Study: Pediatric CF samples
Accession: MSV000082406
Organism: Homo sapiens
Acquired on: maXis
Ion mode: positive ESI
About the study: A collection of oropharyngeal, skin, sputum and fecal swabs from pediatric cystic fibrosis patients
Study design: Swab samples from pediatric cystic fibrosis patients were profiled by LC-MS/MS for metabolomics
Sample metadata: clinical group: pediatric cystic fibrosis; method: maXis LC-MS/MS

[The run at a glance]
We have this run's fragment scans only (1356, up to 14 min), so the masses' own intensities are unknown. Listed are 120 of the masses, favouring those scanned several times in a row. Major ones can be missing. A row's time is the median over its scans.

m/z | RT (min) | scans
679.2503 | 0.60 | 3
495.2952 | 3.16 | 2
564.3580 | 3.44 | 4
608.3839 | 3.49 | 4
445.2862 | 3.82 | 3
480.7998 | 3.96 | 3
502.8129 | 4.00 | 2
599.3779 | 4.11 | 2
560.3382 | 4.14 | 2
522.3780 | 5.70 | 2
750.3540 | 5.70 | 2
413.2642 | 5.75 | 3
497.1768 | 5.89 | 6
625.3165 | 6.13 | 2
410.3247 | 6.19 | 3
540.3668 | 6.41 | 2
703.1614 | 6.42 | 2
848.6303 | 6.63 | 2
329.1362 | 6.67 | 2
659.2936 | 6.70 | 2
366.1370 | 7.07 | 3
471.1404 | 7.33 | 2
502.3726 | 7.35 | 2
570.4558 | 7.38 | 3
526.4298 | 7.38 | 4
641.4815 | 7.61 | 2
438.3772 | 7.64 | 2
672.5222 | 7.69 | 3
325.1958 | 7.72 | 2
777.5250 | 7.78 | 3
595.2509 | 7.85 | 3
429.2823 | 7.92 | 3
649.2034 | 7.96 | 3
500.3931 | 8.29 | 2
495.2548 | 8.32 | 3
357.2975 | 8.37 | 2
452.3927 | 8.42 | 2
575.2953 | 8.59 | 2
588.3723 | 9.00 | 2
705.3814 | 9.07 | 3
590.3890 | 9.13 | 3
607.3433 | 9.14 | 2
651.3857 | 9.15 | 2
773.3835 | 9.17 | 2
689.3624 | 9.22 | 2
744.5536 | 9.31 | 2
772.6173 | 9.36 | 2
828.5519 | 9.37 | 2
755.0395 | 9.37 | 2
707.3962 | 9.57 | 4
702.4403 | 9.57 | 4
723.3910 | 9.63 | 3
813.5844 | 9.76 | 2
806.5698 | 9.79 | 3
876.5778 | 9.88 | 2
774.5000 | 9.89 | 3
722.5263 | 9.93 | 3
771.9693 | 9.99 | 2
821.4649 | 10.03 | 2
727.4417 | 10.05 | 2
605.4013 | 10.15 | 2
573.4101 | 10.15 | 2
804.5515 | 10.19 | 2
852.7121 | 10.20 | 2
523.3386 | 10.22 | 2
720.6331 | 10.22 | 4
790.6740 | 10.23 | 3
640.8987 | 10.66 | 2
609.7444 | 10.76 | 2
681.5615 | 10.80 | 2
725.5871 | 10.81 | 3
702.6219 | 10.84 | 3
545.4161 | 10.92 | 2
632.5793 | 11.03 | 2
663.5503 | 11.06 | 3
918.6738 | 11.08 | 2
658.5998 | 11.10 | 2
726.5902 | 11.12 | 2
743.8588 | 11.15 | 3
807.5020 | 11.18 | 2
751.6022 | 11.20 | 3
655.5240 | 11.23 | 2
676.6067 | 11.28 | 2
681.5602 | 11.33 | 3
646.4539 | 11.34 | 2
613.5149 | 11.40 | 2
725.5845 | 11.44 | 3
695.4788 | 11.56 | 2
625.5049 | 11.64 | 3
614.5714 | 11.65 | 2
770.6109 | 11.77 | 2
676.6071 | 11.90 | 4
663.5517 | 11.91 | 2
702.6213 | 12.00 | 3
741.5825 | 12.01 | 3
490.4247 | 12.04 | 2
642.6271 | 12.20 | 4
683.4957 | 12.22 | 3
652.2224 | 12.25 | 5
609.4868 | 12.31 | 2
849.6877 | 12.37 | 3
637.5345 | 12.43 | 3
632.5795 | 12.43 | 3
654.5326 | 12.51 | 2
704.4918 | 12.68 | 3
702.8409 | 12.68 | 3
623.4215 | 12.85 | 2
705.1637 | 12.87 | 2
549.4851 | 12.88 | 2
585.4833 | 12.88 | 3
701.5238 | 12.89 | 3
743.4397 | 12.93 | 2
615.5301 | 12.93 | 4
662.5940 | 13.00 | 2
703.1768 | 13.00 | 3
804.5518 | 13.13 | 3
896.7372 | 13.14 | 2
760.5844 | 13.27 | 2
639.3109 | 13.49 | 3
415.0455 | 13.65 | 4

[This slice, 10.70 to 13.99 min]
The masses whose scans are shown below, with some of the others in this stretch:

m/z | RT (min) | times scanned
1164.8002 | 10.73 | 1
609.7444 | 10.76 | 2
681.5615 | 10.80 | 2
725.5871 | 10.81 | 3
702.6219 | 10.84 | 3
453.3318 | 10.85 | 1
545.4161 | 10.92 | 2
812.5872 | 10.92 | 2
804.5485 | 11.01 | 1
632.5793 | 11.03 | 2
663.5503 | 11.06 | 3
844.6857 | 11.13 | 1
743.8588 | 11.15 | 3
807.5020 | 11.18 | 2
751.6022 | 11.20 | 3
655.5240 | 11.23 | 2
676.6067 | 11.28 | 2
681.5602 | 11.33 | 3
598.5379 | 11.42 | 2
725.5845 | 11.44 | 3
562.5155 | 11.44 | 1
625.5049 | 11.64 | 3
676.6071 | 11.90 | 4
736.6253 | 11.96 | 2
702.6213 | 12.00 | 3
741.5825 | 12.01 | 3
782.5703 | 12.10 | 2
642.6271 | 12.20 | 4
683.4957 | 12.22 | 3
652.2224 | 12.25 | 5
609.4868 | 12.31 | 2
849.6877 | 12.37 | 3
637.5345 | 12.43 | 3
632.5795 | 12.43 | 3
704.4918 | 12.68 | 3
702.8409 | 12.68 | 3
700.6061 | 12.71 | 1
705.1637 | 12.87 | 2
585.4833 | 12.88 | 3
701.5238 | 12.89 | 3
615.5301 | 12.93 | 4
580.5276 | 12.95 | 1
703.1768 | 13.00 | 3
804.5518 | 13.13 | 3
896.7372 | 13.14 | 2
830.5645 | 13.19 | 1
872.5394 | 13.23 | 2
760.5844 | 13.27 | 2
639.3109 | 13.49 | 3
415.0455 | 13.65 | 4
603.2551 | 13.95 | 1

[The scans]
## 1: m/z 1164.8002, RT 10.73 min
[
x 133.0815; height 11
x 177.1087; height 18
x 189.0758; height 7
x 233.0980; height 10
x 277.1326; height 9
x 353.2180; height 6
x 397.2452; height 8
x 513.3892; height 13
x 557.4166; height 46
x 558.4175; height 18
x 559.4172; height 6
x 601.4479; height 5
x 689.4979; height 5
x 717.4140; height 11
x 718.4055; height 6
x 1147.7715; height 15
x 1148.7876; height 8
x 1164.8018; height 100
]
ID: Losses from the precursor: NH3 to 1147.7715. Formula: undetermined. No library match.

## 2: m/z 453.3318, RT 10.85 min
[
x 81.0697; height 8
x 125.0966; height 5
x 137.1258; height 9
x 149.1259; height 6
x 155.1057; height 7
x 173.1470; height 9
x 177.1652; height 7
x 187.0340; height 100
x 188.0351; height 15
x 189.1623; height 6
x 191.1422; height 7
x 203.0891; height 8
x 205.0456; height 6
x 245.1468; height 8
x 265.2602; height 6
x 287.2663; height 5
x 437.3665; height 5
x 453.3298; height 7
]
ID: Tentative composition C28H46NaO3+. Another ion of the same compound would help confirm this. Much of the strong signal is not assigned to this ion.

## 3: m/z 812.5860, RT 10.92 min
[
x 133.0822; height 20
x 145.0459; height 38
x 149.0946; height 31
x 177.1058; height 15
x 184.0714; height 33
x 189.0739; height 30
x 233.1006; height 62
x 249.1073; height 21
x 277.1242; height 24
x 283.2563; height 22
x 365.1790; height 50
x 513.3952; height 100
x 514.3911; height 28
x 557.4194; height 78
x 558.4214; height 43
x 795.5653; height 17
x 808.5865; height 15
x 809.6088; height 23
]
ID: Formula: undetermined. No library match.

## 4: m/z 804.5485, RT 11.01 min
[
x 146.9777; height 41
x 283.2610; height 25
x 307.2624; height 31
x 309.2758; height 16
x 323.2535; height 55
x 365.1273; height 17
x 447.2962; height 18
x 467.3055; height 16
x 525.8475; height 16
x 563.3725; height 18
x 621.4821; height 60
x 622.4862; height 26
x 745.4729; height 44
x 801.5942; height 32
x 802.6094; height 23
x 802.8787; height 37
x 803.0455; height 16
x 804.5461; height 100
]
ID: Tentative composition C44H80NNaO8P+. (p = 0.69). Likely class: Glycerophospholipids.
Assigned peaks:
- 283.2610 C18H35O2+
- 307.2624 C20H35O2+
- 309.2758 C18H38NaO2+
- 323.2535 C18H36NaO3+
- 563.3725 C32H54NO5P+•
- 745.4729 C41H71NaO8P+
- 804.5461 C44H80NNaO8P+ (precursor)

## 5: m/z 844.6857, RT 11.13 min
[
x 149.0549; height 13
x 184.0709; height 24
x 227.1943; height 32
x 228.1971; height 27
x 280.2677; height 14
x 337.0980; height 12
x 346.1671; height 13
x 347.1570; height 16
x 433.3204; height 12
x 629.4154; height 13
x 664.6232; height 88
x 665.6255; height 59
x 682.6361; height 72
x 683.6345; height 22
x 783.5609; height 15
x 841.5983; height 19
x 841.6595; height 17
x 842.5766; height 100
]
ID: Tentative composition C48H94NO10+.

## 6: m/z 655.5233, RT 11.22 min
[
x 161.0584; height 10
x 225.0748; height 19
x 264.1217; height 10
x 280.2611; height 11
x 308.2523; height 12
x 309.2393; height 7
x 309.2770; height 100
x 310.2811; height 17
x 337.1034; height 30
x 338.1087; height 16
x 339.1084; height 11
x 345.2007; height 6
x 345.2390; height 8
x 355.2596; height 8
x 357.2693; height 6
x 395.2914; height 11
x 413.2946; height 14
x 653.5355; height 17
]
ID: Tentative composition C37H71N2O7+.

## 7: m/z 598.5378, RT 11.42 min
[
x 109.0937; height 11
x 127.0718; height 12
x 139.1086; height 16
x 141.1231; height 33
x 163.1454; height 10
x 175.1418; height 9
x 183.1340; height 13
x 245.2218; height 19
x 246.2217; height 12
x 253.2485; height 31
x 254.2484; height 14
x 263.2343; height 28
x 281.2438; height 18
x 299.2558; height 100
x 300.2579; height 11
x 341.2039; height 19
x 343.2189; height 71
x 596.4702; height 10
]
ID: Ion C36H72NO5+, likely [M+NH4]+ of C36H68O5; structure open. Much of the strong signal is not assigned to this ion.

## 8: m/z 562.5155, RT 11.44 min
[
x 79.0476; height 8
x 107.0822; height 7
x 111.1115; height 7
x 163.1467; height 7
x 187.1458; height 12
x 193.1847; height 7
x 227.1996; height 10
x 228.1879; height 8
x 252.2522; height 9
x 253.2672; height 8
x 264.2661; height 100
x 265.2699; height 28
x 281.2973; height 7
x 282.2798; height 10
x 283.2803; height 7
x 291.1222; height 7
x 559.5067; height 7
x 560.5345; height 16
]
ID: Level 3: Cer 18:1;O2/18:2 | C36H67NO3 | [M+H]+. Double-bond positions are not determined.
Assigned peaks:
- 163.1467 C12H19+
- 227.1996 C14H27O2+

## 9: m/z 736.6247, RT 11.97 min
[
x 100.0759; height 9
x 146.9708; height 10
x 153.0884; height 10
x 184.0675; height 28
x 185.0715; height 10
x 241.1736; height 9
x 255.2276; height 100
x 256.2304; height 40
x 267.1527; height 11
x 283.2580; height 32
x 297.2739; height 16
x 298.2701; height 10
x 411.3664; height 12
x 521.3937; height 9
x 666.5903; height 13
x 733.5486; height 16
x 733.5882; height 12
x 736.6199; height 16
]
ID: Fragments with one fitting formula: 100.0759 C5H10NO+. Formula: undetermined. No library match.

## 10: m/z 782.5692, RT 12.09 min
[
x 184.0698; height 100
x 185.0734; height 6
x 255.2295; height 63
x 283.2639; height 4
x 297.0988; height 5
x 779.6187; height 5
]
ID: The ion is C44H81NO8P+.

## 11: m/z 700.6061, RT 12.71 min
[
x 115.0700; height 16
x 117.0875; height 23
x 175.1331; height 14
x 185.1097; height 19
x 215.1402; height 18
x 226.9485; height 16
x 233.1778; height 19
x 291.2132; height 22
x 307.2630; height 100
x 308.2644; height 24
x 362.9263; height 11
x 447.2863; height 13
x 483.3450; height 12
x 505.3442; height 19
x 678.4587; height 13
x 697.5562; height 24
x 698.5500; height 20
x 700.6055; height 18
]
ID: Tentative composition C41H82NO7+. Much of the strong signal is not assigned to this ion.

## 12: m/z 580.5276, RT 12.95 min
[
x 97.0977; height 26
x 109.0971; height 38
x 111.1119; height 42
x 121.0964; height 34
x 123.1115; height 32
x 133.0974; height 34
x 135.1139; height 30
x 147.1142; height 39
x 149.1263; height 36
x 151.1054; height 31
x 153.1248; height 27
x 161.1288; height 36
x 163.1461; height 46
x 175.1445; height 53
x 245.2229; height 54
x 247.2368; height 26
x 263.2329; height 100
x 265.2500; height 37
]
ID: Tentative composition C36H70NO4+. Much of the strong signal is not assigned to this ion.

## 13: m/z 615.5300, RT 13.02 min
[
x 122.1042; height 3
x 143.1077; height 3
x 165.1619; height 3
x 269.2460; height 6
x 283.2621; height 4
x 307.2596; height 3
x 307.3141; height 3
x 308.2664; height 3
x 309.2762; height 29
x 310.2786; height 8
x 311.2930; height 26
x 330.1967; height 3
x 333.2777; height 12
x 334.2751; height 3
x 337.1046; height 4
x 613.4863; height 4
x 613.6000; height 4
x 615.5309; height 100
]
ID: Tentative composition C38H72NaO4+. (p = 0.64).
Assigned peaks:
- 269.2460 C17H33O2+
- 283.2621 C18H35O2+
- 307.2596 C18H36NaO2+
- 309.2762 C18H38NaO2+
- 311.2930 C20H39O2+
- 333.2777 C22H37O2+
- 615.5309 C38H72NaO4+ (precursor)

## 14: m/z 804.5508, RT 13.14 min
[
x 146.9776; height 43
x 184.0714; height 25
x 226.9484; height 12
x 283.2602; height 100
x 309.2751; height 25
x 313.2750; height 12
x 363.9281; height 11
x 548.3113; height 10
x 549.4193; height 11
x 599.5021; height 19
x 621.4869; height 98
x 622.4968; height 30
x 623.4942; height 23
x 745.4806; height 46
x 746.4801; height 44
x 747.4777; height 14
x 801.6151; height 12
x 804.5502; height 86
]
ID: Tentative composition C44H80NNaO8P+.

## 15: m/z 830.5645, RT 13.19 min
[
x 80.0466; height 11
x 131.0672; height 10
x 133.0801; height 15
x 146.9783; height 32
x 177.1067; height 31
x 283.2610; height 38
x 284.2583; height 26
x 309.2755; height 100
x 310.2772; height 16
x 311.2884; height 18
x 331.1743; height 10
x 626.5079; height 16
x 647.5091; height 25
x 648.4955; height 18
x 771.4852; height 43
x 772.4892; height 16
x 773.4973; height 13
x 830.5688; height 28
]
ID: Ion C46H82NNaO8P+, likely [M+Na]+ of C46H82NO8P; structure open. (p = 0.75). Likely class: Glycerophospholipids.
Assigned peaks:
- 80.0466 C3H7NNa+
- 283.2610 C18H35O2+
- 284.2583 C17H34NO2+
- 309.2755 C18H38NaO2+
- 773.4973 C42H73NNaO8P+•
- 830.5688 C46H82NNaO8P+ (precursor)

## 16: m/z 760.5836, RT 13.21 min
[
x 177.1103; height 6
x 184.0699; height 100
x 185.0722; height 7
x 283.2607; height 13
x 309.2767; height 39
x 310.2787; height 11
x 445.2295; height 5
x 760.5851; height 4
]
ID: The ion is C42H83NO8P+.

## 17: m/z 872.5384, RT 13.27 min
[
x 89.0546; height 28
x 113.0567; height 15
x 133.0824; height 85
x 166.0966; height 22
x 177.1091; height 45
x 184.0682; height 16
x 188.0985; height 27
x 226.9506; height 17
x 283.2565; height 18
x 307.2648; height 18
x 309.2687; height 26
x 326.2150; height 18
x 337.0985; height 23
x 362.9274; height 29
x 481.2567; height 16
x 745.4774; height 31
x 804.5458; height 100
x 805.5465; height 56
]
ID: Tentative composition C47H80NNaO10P+. Another ion of the same compound would help confirm this.

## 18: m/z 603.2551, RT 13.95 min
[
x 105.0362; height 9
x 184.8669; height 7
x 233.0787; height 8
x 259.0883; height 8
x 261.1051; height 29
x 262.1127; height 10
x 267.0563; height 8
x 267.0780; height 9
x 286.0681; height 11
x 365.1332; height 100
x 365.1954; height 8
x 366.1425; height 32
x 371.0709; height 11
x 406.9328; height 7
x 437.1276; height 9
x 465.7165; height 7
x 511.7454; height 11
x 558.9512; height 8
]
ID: Tentative composition C33H40NaO9+. (p = 0.57).
Assigned peaks:
- 233.0787 C11H14NaO4+
- 267.0780 C18H12NaO+
- 286.0681 C12H14O8+•
- 365.1332 C20H22NaO5+
- 365.1954 C20H29O6+
- 366.1425 C20H23NaO5+•
- 371.0709 C17H16NaO8+

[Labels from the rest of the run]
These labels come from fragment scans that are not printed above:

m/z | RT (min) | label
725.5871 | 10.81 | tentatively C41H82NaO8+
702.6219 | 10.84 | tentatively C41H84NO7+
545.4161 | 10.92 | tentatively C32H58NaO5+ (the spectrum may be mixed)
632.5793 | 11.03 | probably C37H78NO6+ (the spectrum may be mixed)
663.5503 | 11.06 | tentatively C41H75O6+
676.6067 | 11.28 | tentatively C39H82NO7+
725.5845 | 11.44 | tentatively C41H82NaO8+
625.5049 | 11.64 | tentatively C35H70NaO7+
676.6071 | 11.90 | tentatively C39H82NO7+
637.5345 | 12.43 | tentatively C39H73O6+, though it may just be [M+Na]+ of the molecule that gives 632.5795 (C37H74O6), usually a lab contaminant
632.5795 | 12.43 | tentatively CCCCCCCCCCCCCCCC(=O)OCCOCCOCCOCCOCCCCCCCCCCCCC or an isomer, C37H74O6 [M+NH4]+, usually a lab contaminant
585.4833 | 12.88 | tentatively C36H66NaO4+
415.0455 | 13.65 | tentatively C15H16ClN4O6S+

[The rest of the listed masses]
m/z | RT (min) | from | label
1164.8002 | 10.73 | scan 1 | unknown
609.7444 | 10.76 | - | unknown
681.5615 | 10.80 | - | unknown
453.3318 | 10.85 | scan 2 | tentatively C28H46NaO3+ (the spectrum may be mixed)
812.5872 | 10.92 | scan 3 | unknown
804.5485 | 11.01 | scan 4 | tentatively C44H80NNaO8P+
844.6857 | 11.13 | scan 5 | tentatively C48H94NO10+
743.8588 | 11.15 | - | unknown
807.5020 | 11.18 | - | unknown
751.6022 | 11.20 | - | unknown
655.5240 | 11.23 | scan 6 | tentatively C37H71N2O7+
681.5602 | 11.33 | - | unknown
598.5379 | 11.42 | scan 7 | probably C36H68O5 [M+NH4]+ (the spectrum may be mixed)
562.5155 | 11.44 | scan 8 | Cer 18:1;O2/18:2, C36H67NO3 [M+H]+
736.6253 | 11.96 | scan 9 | unknown
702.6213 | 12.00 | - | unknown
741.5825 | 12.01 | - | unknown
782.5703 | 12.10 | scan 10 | probably C44H81NO8P+
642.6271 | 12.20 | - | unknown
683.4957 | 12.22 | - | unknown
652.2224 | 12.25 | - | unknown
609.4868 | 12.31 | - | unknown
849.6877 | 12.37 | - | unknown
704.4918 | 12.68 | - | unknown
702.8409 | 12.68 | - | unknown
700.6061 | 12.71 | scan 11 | tentatively C41H82NO7+ (the spectrum may be mixed)
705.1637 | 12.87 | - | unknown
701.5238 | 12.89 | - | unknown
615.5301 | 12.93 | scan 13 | tentatively C38H72NaO4+
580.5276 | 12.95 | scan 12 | tentatively C36H70NO4+ (the spectrum may be mixed)
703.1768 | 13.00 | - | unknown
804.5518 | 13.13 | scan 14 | tentatively C44H80NNaO8P+
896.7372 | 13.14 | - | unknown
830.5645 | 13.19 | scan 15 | probably C46H82NO8P [M+Na]+
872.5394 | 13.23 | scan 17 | tentatively C47H80NNaO10P+
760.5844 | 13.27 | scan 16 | probably C42H83NO8P+
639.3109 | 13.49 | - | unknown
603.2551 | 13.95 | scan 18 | tentatively C33H40NaO9+